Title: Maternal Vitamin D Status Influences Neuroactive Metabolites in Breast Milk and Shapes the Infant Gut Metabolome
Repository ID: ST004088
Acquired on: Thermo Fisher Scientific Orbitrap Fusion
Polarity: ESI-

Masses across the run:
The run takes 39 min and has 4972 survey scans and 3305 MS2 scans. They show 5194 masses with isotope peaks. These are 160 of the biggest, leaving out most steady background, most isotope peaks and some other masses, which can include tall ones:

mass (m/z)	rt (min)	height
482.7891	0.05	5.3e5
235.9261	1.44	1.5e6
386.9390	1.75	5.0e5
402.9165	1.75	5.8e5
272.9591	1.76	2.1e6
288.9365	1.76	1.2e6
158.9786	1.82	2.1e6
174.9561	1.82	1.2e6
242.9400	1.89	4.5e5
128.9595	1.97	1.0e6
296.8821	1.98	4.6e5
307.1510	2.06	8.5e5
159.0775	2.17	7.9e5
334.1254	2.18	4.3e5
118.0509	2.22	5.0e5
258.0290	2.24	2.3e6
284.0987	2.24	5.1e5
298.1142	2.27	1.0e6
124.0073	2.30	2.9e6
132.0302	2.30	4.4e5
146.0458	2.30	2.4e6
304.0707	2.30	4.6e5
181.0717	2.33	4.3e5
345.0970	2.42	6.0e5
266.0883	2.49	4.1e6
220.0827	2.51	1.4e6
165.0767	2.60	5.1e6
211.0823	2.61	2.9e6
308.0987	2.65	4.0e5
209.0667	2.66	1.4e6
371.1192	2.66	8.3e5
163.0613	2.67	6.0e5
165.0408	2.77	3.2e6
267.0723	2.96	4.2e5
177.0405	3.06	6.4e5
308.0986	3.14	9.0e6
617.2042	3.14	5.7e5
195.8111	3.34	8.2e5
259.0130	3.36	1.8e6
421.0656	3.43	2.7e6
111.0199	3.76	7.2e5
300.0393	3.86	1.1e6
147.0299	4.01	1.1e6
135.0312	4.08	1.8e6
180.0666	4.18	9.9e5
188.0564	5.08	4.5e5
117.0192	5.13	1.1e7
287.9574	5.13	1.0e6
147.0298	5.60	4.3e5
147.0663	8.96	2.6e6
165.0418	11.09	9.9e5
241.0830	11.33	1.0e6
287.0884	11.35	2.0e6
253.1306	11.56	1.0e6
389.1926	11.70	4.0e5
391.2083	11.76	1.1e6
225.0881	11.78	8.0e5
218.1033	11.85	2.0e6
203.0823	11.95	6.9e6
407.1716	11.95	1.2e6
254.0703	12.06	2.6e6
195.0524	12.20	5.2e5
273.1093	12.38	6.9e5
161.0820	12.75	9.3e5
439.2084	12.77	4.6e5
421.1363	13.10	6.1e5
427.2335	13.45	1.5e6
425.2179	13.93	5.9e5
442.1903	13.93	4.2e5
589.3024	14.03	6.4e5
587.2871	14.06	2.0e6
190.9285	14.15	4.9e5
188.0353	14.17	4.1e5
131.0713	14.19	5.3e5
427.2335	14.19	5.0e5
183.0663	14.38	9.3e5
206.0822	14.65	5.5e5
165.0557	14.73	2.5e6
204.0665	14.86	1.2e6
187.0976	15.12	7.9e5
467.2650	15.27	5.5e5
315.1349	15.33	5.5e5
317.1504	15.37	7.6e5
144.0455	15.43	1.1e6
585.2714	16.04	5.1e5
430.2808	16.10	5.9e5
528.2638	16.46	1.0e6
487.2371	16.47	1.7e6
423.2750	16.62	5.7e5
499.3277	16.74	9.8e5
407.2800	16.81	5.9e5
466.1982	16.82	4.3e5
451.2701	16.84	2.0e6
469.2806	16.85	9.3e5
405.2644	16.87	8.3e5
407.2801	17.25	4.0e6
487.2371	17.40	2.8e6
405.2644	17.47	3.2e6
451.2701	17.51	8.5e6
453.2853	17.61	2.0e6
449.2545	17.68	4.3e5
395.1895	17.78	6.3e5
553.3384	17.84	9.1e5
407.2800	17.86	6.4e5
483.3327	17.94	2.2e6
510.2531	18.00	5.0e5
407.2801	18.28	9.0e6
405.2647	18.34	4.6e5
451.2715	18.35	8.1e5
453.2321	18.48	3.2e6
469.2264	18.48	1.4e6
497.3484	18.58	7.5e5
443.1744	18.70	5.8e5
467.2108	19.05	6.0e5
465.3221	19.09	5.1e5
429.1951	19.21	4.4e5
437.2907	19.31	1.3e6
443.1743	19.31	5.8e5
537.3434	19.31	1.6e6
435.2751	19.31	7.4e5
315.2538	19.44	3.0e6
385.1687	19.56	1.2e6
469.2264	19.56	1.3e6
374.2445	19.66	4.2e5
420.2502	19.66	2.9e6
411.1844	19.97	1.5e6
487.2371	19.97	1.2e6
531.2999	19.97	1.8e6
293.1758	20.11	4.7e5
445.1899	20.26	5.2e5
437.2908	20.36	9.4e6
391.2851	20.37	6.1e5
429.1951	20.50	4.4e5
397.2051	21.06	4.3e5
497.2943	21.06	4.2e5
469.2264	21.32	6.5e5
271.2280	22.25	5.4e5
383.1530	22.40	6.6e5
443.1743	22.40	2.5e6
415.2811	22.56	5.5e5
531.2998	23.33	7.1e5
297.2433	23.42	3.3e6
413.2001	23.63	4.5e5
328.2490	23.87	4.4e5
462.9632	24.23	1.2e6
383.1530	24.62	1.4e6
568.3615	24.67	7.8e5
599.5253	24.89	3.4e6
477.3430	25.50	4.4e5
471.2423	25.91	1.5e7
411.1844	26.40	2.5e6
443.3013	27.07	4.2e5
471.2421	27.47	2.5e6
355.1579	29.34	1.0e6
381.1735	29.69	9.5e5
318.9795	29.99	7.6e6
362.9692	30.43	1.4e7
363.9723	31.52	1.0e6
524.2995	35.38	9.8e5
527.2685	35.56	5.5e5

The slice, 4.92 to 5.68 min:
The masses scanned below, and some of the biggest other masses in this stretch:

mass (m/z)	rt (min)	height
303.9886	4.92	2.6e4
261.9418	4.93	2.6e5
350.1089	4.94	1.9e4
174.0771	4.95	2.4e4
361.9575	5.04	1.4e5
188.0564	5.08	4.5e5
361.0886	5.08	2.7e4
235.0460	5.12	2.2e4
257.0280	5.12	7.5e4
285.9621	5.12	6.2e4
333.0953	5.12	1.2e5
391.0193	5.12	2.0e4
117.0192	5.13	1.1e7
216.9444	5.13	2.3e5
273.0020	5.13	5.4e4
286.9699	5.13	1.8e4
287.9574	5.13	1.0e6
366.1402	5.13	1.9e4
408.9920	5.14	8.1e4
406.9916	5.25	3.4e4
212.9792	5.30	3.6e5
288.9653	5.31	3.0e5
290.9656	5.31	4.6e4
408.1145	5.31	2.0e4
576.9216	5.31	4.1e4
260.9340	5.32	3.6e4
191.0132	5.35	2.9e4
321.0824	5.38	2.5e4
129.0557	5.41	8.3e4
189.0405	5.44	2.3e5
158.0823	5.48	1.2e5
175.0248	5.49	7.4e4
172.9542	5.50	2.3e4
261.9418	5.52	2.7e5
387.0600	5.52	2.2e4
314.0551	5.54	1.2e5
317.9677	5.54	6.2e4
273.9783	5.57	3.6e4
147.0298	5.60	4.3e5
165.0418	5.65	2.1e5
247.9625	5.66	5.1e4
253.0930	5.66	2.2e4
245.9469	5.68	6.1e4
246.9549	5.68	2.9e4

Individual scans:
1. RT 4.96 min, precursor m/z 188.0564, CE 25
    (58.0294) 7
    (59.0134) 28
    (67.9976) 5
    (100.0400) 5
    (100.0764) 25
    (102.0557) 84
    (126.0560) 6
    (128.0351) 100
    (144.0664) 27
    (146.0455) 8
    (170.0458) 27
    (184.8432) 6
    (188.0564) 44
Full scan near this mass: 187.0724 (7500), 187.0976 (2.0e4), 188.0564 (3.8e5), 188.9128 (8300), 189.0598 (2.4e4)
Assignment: N-acetyl-dl-glutamic acid, C7H11NO5, [M-H]-, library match (level 2). SMILES OC(=O)CCC(N=C(C)O)C(=O)O.
Annotated peaks: 188.0564: C7H10NO5- (precursor) | 170.0458: C7H8NO4- (loss of H2O) | 146.0455: C5H8NO4- (loss of C2H2O) | 144.0664: C6H10NO3- (loss of CO2) | 128.0351: C5H6NO3- (*CC(N=C(C)O)C(=O)O) | 126.0560: C6H8NO2- (loss of CH2O3) | 102.0557: C4H8NO2- (loss of C3H2O3) | 100.0764: C5H10NO- (loss of C2O4) | 100.0400: C4H6NO2- (loss of C3H4O3) | 59.0134: C2H3O2- acetate or sugar cross-ring ion | 58.0294: C2H4NO-

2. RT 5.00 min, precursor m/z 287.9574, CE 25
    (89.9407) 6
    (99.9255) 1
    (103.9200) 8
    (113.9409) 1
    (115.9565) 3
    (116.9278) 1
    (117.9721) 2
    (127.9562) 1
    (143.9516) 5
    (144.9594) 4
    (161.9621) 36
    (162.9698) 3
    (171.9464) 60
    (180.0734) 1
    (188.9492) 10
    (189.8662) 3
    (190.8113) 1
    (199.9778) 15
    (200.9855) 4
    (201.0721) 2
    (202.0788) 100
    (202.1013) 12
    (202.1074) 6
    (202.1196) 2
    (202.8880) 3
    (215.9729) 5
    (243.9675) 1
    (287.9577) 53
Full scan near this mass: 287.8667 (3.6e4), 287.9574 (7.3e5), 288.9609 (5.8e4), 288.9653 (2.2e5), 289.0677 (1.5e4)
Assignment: Reads as inorganic or metal-containing ion.

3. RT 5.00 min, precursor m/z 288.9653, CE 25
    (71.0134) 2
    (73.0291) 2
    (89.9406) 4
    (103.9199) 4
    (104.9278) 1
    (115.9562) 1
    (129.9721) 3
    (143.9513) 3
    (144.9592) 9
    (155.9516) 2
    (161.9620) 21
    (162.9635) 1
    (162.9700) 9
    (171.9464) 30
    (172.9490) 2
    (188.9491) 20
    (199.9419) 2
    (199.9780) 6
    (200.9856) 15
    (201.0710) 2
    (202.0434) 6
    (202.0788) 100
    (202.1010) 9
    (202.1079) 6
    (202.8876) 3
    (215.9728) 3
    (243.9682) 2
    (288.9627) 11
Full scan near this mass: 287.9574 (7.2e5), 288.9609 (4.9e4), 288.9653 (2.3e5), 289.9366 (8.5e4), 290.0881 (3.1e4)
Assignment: Reads as inorganic or metal-containing ion.

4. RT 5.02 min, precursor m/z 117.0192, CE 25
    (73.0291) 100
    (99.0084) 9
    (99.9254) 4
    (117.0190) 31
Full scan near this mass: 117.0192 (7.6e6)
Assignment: C4H5O4-; most likely C4H6O4 as [M-H]-. No structure assigned.
Possible structures for C4H6O4 [M-H]- (probability): Succinic acid, O=C(O)CCC(=O)O 37% | other 63%
Annotated peaks: 117.0190: C4H5O4- (precursor) | 99.0084: C4H3O3- (loss of H2O) | 73.0291: C3H5O2- (loss of CO2)

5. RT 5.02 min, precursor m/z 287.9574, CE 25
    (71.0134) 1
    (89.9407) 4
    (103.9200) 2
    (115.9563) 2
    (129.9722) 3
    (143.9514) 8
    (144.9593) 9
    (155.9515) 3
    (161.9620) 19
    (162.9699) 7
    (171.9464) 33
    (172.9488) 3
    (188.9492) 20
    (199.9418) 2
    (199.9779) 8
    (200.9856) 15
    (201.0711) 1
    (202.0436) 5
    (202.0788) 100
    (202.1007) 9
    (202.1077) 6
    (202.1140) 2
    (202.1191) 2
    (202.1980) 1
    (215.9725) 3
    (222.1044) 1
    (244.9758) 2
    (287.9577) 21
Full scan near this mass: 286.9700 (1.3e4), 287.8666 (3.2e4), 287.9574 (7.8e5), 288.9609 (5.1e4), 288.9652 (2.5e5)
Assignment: Reads as inorganic or metal-containing ion.

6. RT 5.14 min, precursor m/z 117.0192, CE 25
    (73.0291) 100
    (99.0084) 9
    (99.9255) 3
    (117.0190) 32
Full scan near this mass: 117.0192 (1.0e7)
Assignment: C4H5O4-; most likely C4H6O4 as [M-H]-. No structure assigned.
Possible structures for C4H6O4 [M-H]- (probability): Succinic acid, O=C(O)CCC(=O)O 37% | other 63%
Annotated peaks: 117.0190: C4H5O4- (precursor) | 99.0084: C4H3O3- (loss of H2O) | 73.0291: C3H5O2- (loss of CO2)

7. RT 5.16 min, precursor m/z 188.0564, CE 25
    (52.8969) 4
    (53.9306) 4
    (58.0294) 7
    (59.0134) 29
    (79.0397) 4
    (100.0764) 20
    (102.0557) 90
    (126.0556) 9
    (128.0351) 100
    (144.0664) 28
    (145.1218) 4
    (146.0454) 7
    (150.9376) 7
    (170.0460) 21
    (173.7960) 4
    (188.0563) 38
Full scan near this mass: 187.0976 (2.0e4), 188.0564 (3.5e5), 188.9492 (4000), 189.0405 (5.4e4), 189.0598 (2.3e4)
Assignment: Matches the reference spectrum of N-acetyl-dl-glutamic acid. Formula C7H11NO5, ion [M-H]-, structure CC(O)=NC(CCC(=O)O)C(=O)O. Class: Organic acids and derivatives / Carboxylic acids and derivatives.
Annotated peaks: 188.0563: C7H10NO5- (precursor) | 170.0460: C7H8NO4- (loss of H2O) | 146.0454: C5H8NO4- (loss of C2H2O) | 144.0664: C6H10NO3- (loss of CO2) | 128.0351: C5H6NO3- (*CC(N=C(C)O)C(=O)O) | 126.0556: C6H8NO2- (loss of CH2O3) | 102.0557: C4H8NO2- (loss of C3H2O3) | 100.0764: C5H10NO- (loss of C2O4) | 59.0134: C2H3O2- acetate or sugar cross-ring ion | 58.0294: C2H4NO-

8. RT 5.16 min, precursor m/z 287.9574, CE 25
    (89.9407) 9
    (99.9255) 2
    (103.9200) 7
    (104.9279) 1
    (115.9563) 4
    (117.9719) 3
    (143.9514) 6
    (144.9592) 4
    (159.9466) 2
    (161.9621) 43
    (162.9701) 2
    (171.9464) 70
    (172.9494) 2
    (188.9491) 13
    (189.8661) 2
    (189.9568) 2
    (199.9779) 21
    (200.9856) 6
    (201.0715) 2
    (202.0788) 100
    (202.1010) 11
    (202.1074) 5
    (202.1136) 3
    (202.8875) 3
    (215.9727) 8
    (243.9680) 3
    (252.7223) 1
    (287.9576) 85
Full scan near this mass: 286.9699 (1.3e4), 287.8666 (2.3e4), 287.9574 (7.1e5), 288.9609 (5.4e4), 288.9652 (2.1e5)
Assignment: Reads as inorganic or metal-containing ion.

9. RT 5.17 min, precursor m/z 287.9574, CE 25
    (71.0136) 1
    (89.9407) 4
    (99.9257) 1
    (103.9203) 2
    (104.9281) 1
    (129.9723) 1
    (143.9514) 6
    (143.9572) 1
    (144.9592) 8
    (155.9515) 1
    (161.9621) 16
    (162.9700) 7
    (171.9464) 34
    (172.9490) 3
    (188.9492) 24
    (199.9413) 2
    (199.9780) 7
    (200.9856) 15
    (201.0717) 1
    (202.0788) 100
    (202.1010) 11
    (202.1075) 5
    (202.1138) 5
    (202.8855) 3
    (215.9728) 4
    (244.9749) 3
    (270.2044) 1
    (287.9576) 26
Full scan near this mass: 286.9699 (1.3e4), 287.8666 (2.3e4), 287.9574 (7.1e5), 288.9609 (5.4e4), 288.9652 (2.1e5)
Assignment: Reads as inorganic or metal-containing ion.

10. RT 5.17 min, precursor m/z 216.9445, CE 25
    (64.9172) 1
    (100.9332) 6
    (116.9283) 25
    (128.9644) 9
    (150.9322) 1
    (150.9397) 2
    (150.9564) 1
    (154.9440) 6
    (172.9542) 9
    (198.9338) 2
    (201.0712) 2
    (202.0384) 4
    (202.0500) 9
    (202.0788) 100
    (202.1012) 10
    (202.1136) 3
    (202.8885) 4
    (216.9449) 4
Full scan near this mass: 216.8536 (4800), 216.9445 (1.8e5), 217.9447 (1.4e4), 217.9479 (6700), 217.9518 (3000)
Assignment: Reads as inorganic or metal-containing ion.

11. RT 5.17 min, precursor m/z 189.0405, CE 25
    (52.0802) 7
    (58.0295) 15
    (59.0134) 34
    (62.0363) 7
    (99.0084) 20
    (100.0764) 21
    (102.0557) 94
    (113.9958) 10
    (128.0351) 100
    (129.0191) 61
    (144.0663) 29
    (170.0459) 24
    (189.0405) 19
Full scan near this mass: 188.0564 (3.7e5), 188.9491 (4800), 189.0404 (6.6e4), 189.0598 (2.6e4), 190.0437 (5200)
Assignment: Mass differences fit C2H4O2 to 129.0191.

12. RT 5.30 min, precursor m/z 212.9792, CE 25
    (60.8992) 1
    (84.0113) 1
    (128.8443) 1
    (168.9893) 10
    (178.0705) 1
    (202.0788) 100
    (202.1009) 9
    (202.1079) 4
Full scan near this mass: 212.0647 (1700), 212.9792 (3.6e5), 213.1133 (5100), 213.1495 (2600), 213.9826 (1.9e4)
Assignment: Composition C4F7O2-; not identified further. Much of the strong signal is not assigned to this ion.

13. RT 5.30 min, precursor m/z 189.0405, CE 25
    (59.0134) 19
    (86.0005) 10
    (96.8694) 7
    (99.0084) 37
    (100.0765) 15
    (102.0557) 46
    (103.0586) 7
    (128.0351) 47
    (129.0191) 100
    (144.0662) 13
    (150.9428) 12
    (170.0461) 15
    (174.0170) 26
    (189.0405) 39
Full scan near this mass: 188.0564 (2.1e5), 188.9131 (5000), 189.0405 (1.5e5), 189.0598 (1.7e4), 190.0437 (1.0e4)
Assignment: Composition C7H9O6-; not identified further. This scan alone may not settle the call.
Annotated peaks: 189.0405: C7H9O6- (precursor) | 174.0170: C6H6O6-• | 129.0191: C5H5O4- (loss of C2H4O2) | 99.0084: C4H3O3- (loss of C3H6O3) | 59.0134: C2H3O2-

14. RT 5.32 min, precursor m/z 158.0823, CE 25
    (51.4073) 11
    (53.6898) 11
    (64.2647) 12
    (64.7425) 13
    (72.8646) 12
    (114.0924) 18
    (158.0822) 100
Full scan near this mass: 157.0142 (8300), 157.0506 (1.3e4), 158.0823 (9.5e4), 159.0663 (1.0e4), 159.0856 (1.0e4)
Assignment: Composition C7H12NO3-; not identified further. This scan alone may not settle the call.

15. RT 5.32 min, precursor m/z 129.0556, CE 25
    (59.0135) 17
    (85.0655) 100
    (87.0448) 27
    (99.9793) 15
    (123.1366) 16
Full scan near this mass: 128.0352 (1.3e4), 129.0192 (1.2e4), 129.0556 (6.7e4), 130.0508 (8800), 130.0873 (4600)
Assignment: C6H9O3-; most likely C6H10O3 as [M-H]-. No structure assigned.
Annotated peaks: 87.0448: C4H7O2- (loss of C2H2O) | 85.0655: C5H9O- (loss of CO2) | 59.0135: C2H3O2- (loss of C4H6O)

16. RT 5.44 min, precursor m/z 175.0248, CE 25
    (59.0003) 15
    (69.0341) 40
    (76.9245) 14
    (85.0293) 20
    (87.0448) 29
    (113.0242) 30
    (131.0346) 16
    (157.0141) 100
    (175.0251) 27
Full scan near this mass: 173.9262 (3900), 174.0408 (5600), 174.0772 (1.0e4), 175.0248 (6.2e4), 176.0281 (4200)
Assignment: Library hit: Tricarballylic acid; C6H8O6; [M-H]-; O=C(O)CC(CC(=O)O)C(=O)O. Class: Carboxylic acids and derivatives.
Annotated peaks: 175.0251: C6H7O6- (precursor) | 157.0141: C6H5O5- (loss of H2O) | 131.0346: C5H7O4- (loss of CO2) | 113.0242: C5H5O3- (loss of CH2O3) | 87.0448: C4H7O2- (loss of C2O4) | 85.0293: C4H5O2- (loss of C2H2O4) | 69.0341: C4H5O-

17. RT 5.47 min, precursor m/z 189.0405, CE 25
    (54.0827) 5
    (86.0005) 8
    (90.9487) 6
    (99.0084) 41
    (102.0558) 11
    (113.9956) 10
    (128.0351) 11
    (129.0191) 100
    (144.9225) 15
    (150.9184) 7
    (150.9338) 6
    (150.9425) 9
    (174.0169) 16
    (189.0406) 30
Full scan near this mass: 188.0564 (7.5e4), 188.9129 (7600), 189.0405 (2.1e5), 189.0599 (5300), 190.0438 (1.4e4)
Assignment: Composition C7H9O6-; not identified further.
Annotated peaks: 189.0406: C7H9O6- (precursor) | 174.0169: C6H6O6-• | 129.0191: C5H5O4- (loss of C2H4O2) | 99.0084: C4H3O3- (loss of C3H6O3)

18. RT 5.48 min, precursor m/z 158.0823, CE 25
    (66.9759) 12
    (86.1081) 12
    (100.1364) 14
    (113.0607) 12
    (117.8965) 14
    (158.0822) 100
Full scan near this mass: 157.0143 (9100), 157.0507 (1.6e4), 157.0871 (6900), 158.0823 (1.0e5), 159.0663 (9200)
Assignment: C7H12NO3-; most likely C7H13NO3 as [M-H]-. No structure assigned.

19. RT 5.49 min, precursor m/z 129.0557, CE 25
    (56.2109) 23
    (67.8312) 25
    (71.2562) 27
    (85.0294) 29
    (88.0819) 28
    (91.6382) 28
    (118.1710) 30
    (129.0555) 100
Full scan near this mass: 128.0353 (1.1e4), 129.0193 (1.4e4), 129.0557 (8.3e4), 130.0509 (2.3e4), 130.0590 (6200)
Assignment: Composition C6H9O3-; not identified further. This scan alone may not settle the call. Much of the strong signal is not assigned to this ion.

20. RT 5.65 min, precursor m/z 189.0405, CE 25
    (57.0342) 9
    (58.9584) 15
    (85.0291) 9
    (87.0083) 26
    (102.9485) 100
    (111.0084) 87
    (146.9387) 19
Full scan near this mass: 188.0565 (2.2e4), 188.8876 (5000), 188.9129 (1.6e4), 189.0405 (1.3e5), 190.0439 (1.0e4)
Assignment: Ion formula probably C7H9O6-. Much of the strong signal is not assigned to this ion.

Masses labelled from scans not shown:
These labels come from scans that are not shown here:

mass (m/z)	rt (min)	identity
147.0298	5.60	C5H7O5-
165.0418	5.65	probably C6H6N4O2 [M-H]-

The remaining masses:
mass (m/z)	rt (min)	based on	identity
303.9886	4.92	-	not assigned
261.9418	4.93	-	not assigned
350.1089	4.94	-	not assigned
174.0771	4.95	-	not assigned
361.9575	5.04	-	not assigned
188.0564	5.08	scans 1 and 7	putatively N-acetyl-dl-glutamic acid, C7H11NO5 [M-H]-
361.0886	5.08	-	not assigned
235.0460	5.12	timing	probably [2M-H]- of the molecule that gives 117.0192 (C4H6O4)
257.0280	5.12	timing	probably [2M+Na-2H]- of the molecule that gives 117.0192 (C4H6O4)
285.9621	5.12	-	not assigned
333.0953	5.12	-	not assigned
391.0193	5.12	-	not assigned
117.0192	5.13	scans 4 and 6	probably C4H6O4 [M-H]-
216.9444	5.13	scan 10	probably an inorganic or metal-containing ion
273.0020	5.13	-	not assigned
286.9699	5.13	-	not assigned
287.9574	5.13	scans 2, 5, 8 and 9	probably an inorganic or metal-containing ion
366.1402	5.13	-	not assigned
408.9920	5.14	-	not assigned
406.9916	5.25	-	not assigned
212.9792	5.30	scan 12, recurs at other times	probably C4F7O2- (the spectrum may be mixed) (perhaps background, or a peak's tail)
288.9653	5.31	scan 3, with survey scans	probably an isotope peak of 287.9574
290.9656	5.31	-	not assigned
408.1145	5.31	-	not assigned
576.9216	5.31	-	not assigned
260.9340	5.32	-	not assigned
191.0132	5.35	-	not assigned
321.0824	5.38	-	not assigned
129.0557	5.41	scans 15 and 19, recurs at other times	probably C6H10O3 [M-H]- (perhaps background, or a peak's tail)
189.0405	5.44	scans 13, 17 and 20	probably C7H9O6-
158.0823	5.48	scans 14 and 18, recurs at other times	probably C7H13NO3 [M-H]- (perhaps background, or a peak's tail)
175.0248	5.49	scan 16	putatively Tricarballylic acid, C6H8O6 [M-H]-
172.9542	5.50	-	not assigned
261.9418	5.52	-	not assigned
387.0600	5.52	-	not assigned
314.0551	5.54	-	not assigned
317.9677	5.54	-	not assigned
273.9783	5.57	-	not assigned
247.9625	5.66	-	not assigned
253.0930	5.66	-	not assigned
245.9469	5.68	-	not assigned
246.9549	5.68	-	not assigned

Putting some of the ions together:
- At 5.13 min, 3 masses probably come from one molecule, C4H6O4: 117.0192 [M-H]-, 235.0460 [2M-H]- and 257.0280 [2M+Na-2H]-.